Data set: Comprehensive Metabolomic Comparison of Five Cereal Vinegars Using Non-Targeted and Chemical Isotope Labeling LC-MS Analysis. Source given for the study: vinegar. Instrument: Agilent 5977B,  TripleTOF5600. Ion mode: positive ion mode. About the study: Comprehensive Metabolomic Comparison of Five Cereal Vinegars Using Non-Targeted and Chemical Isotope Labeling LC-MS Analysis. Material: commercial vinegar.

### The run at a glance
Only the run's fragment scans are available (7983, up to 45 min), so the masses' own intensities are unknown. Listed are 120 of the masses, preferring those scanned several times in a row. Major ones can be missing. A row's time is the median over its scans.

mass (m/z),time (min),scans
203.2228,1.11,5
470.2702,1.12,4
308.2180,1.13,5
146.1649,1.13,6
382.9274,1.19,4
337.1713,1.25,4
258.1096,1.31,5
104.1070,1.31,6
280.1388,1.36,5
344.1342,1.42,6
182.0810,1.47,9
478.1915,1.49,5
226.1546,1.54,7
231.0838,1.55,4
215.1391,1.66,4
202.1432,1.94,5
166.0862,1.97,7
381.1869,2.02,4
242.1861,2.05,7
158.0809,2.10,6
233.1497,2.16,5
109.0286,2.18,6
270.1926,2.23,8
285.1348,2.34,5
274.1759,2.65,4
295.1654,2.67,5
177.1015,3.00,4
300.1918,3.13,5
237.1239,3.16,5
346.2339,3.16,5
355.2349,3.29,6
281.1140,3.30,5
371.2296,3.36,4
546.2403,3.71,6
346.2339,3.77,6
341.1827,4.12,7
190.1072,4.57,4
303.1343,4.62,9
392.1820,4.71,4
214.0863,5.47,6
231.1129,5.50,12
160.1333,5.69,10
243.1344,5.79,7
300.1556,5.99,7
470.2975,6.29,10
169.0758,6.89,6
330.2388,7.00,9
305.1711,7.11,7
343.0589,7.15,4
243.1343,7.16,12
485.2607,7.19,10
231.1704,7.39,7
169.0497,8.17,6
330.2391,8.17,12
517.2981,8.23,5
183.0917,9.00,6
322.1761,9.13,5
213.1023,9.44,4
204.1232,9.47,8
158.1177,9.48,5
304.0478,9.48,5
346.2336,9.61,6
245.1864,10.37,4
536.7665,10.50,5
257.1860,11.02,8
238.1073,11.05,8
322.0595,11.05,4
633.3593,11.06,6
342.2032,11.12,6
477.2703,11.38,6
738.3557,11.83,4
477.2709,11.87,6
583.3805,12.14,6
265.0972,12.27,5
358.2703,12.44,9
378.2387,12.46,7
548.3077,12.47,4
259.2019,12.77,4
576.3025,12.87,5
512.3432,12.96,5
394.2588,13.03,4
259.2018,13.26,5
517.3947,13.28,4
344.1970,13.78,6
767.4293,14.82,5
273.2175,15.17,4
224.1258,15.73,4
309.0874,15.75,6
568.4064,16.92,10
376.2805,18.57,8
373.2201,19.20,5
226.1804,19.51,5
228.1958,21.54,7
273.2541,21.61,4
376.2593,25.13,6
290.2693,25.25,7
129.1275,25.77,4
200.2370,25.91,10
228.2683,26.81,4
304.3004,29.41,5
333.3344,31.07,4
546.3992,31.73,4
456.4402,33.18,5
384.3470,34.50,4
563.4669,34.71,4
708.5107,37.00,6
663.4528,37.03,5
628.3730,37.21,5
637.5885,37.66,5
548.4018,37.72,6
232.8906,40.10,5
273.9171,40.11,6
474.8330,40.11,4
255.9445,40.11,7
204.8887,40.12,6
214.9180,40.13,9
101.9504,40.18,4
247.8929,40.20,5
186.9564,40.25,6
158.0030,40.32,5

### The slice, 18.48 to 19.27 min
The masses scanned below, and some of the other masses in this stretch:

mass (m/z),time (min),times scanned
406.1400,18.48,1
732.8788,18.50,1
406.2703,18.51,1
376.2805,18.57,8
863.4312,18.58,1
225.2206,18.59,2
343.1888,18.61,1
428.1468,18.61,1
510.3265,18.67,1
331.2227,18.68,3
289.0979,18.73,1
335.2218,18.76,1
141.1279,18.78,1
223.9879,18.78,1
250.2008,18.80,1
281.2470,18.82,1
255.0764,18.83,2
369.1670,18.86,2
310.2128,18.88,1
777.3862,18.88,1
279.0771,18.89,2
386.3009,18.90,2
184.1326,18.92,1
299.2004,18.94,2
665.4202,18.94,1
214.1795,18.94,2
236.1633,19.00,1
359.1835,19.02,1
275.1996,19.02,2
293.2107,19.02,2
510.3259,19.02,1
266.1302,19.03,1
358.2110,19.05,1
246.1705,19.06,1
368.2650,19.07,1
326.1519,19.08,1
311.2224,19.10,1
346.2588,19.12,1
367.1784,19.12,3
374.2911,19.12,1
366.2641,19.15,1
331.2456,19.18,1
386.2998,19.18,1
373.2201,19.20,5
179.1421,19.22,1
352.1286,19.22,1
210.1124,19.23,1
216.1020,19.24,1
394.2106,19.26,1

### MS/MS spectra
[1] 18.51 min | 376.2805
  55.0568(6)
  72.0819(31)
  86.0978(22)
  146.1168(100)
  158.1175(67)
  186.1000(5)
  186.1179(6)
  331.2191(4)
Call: Fragments with one fitting formula: 86.0978 C5H12N+, 72.0819 C4H10N+. Often a marker: 86.0978 (leucine or isoleucine immonium); isomers are possible. Ranked ion formulas (unconfirmed): C18H38N3O5+, score 0.11. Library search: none.

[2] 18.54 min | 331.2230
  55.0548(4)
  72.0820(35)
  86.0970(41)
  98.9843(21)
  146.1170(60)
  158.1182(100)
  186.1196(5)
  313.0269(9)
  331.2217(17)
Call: Ion C16H31N2O5+, likely [M+H]+ of C16H30N2O5; structure open. This scan alone may not settle the call.
Assigned peaks:
331.2217 precursor
158.1182 C8H16NO2+
146.1170 C7H16NO2+
86.0970 C5H12N+
72.0820 C4H10N+
55.0548 C4H7+

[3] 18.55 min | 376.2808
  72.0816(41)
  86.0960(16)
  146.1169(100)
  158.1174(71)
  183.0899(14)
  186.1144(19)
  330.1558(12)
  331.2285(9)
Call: Fragments with one fitting formula: 86.0960 C5H12N+, 72.0816 C4H10N+. Often a marker: 86.0960 (leucine or isoleucine immonium); isomers are possible. Ranked ion formulas (unconfirmed): C18H38N3O5+, score 0.43. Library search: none.

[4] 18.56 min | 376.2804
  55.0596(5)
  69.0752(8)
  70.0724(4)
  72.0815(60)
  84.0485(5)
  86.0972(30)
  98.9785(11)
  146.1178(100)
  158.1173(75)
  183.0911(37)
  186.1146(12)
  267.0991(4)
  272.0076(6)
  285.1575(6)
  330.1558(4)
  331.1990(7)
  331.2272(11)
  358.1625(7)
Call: Fragments with one fitting formula: 86.0972 C5H12N+, 72.0815 C4H10N+. Often a marker: 86.0972 (leucine or isoleucine immonium); isomers are possible. Ranked ion formulas (unconfirmed): C18H38N3O5+, score 0.35. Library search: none.

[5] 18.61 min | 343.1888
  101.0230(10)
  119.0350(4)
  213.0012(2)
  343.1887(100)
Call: Ion formula probably C19H28NaO4+.
Assigned peaks:
343.1887 precursor
119.0350 C4H7O4+
101.0230 C4H5O3+

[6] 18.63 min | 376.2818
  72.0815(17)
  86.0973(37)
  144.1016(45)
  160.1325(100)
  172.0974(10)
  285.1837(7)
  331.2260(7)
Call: Fragments with one fitting formula: 86.0973 C5H12N+, 72.0815 C4H10N+. Often a marker: 86.0973 (leucine or isoleucine immonium); isomers are possible. Ranked ion formulas (unconfirmed): C23H38NO3+, score 0.36. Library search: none.

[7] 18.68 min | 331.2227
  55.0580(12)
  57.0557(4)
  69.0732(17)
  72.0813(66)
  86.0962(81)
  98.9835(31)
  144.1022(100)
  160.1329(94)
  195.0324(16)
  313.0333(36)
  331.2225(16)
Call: Ion C16H31N2O5+, likely [M+H]+ of C16H30N2O5; structure open.
Assigned peaks:
331.2225 precursor
160.1329 C8H18NO2+
144.1022 C7H14NO2+
86.0962 C5H12N+
72.0813 C4H10N+

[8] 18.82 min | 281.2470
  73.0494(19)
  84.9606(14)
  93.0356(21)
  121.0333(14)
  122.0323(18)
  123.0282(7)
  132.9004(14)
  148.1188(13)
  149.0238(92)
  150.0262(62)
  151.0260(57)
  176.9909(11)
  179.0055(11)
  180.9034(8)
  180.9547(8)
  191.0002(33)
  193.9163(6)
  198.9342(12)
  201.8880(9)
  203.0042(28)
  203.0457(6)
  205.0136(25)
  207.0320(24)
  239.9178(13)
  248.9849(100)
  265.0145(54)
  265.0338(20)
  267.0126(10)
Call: Ion formula probably C18H33O2+. The call may need more than this one scan. Much of the strong signal is not assigned to this ion.

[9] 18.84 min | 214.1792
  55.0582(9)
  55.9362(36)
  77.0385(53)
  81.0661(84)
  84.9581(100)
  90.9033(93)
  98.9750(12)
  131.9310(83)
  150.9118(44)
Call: Ion formula probably C12H24NO2+. This scan alone may not settle the call. Much of the strong signal is not assigned to this ion.

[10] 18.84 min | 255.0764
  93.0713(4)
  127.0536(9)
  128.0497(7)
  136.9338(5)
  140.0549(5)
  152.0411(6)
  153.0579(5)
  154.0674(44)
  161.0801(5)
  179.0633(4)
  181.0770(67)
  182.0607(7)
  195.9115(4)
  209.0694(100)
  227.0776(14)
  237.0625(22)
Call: Composition C14H11N2O3+; not identified further. This scan alone may not settle the call.

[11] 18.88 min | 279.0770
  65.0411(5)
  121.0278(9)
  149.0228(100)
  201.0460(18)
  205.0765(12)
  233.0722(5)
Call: Neutral losses: C2H2O3 to 205.0765. Ranked ion formulas (unconfirmed): C16H11N2O3+, score 0.81. The first would be C16H10N2O3 as [M+H]+. Under C16H11N2O3+: assigned ions: 233.0722 C15H9N2O+, 205.0765 C14H9N2+, 149.0228 C8H5O3+, 121.0278 C7H5O2+. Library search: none.

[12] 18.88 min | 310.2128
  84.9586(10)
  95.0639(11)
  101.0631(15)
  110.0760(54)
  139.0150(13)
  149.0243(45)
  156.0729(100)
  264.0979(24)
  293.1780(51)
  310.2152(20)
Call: Composition C16H28N3O3+; not identified further. Much of the strong signal is not assigned to this ion.

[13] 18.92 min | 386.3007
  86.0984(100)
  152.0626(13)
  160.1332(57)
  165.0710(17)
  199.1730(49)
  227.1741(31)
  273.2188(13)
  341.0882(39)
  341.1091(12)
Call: Composition C20H40N3O4+; not identified further. This scan alone may not settle the call. Much of the strong signal is not assigned to this ion.

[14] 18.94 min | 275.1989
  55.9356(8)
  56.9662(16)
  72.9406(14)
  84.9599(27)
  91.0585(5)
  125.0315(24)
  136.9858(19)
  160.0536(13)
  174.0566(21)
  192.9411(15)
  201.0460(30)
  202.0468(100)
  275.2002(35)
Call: Ion formula probably C18H27O2+. This scan alone may not settle the call. Much of the strong signal is not assigned to this ion.

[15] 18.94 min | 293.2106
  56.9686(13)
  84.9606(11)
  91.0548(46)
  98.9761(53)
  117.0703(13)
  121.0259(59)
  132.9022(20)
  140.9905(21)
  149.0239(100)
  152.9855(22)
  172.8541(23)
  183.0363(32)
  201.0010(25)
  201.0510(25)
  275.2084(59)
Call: Composition C18H29O3+; not identified further. This scan alone may not settle the call.

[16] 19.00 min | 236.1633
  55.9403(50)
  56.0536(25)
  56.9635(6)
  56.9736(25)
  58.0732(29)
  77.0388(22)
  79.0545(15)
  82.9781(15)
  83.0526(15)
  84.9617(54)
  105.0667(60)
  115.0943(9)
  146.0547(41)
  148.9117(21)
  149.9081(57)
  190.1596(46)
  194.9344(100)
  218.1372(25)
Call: Fragments with one fitting formula: 79.0545 C6H7+, 77.0388 C6H5+. Formula: undetermined. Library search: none.

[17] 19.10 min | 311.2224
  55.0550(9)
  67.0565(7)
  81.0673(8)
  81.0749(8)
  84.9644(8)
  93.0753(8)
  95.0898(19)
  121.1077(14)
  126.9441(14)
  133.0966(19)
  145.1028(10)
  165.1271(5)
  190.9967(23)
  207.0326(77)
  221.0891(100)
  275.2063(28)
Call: Composition C18H31O4+; not identified further. This scan alone may not settle the call. Much of the strong signal is not assigned to this ion.

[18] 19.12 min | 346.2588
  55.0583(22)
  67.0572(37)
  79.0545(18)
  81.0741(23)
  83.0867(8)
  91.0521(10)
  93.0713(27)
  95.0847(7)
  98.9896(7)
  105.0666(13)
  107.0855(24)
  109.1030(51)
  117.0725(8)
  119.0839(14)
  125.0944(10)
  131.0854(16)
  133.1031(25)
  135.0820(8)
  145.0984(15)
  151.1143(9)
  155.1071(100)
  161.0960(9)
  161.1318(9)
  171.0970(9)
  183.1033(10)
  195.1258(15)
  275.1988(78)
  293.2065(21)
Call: Composition C18H36NO5+; not identified further. This scan alone may not settle the call.

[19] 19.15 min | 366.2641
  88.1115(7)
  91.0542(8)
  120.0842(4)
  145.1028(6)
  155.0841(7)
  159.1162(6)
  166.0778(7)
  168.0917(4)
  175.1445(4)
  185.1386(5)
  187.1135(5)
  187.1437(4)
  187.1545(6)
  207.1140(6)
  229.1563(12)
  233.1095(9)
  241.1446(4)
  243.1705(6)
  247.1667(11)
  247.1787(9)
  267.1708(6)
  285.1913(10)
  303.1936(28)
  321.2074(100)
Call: Neutral losses: C2H7N to 321.2074. Fragments with one fitting formula: 91.0542 C7H7+, 88.1115 C5H14N+. Formula: undetermined. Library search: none.

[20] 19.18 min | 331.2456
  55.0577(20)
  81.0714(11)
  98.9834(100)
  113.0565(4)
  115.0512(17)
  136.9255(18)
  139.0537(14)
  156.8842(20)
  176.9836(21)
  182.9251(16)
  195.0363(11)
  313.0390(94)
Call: Ion formula probably C18H35O5+. This scan alone may not settle the call. Much of the strong signal is not assigned to this ion.

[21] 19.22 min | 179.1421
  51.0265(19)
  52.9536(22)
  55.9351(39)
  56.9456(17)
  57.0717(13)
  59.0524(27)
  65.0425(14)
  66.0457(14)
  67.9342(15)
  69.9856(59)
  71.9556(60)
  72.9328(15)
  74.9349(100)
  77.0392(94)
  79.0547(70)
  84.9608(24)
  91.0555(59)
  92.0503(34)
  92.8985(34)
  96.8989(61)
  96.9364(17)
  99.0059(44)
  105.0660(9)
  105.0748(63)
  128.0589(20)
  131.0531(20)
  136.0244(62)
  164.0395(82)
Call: Fragments with one fitting formula: 79.0547 C6H7+, 77.0392 C6H5+. Formula: undetermined. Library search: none.

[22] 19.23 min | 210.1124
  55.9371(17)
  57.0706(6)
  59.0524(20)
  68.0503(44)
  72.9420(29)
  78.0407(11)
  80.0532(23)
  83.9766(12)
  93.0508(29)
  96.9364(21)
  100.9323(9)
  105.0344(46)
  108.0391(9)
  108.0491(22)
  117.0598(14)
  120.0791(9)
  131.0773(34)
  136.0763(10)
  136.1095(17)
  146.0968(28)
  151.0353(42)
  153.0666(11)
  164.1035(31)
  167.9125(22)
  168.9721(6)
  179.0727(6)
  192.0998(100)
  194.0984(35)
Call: Composition C11H16NO3+; not identified further. Much of the strong signal is not assigned to this ion.

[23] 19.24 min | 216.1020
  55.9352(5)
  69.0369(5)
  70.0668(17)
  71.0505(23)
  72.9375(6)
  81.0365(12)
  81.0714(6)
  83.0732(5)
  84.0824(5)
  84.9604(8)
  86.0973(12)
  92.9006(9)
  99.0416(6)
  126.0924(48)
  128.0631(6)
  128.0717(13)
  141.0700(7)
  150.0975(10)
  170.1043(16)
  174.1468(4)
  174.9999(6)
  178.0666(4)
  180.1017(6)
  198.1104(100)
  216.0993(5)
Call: Ion formula probably C13H14NO2+. This scan alone may not settle the call.

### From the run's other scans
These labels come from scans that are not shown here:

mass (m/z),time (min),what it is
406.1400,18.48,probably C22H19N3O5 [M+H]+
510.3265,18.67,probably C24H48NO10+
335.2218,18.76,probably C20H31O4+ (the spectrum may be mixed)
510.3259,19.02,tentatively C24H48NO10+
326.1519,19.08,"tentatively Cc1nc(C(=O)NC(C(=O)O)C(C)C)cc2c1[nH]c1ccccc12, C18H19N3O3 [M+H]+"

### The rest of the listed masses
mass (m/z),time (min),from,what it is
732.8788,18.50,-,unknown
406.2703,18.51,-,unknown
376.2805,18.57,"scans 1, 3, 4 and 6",unknown
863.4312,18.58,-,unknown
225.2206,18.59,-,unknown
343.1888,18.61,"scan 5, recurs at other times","tentatively C19H28NaO4+ (perhaps background, or a peak's tail)"
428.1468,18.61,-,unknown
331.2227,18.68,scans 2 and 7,probably C16H30N2O5 [M+H]+
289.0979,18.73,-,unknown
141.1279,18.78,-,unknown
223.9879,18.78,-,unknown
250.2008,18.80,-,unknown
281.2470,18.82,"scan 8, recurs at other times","tentatively C18H33O2+ (the spectrum may be mixed) (perhaps background, or a peak's tail)"
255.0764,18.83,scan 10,probably C14H11N2O3+
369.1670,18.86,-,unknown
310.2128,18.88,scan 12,probably C16H28N3O3+ (the spectrum may be mixed)
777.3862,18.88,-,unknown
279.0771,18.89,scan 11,unknown
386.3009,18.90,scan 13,probably C20H40N3O4+ (the spectrum may be mixed)
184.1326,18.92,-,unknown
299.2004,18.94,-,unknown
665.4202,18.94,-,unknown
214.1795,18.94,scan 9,tentatively C12H24NO2+ (the spectrum may be mixed)
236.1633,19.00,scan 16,unknown
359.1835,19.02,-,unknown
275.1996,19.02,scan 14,tentatively C18H27O2+ (the spectrum may be mixed)
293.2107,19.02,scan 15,probably C18H29O3+
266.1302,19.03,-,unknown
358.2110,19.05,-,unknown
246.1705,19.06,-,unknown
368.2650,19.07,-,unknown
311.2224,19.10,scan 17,probably C18H31O4+ (the spectrum may be mixed)
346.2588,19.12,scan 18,probably C18H36NO5+
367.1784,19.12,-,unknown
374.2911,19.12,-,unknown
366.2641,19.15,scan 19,unknown
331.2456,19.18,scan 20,tentatively C18H35O5+ (the spectrum may be mixed)
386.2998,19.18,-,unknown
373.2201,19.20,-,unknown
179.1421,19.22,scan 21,unknown
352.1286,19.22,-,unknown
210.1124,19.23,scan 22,probably C11H16NO3+ (the spectrum may be mixed)
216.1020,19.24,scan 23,tentatively C13H14NO2+
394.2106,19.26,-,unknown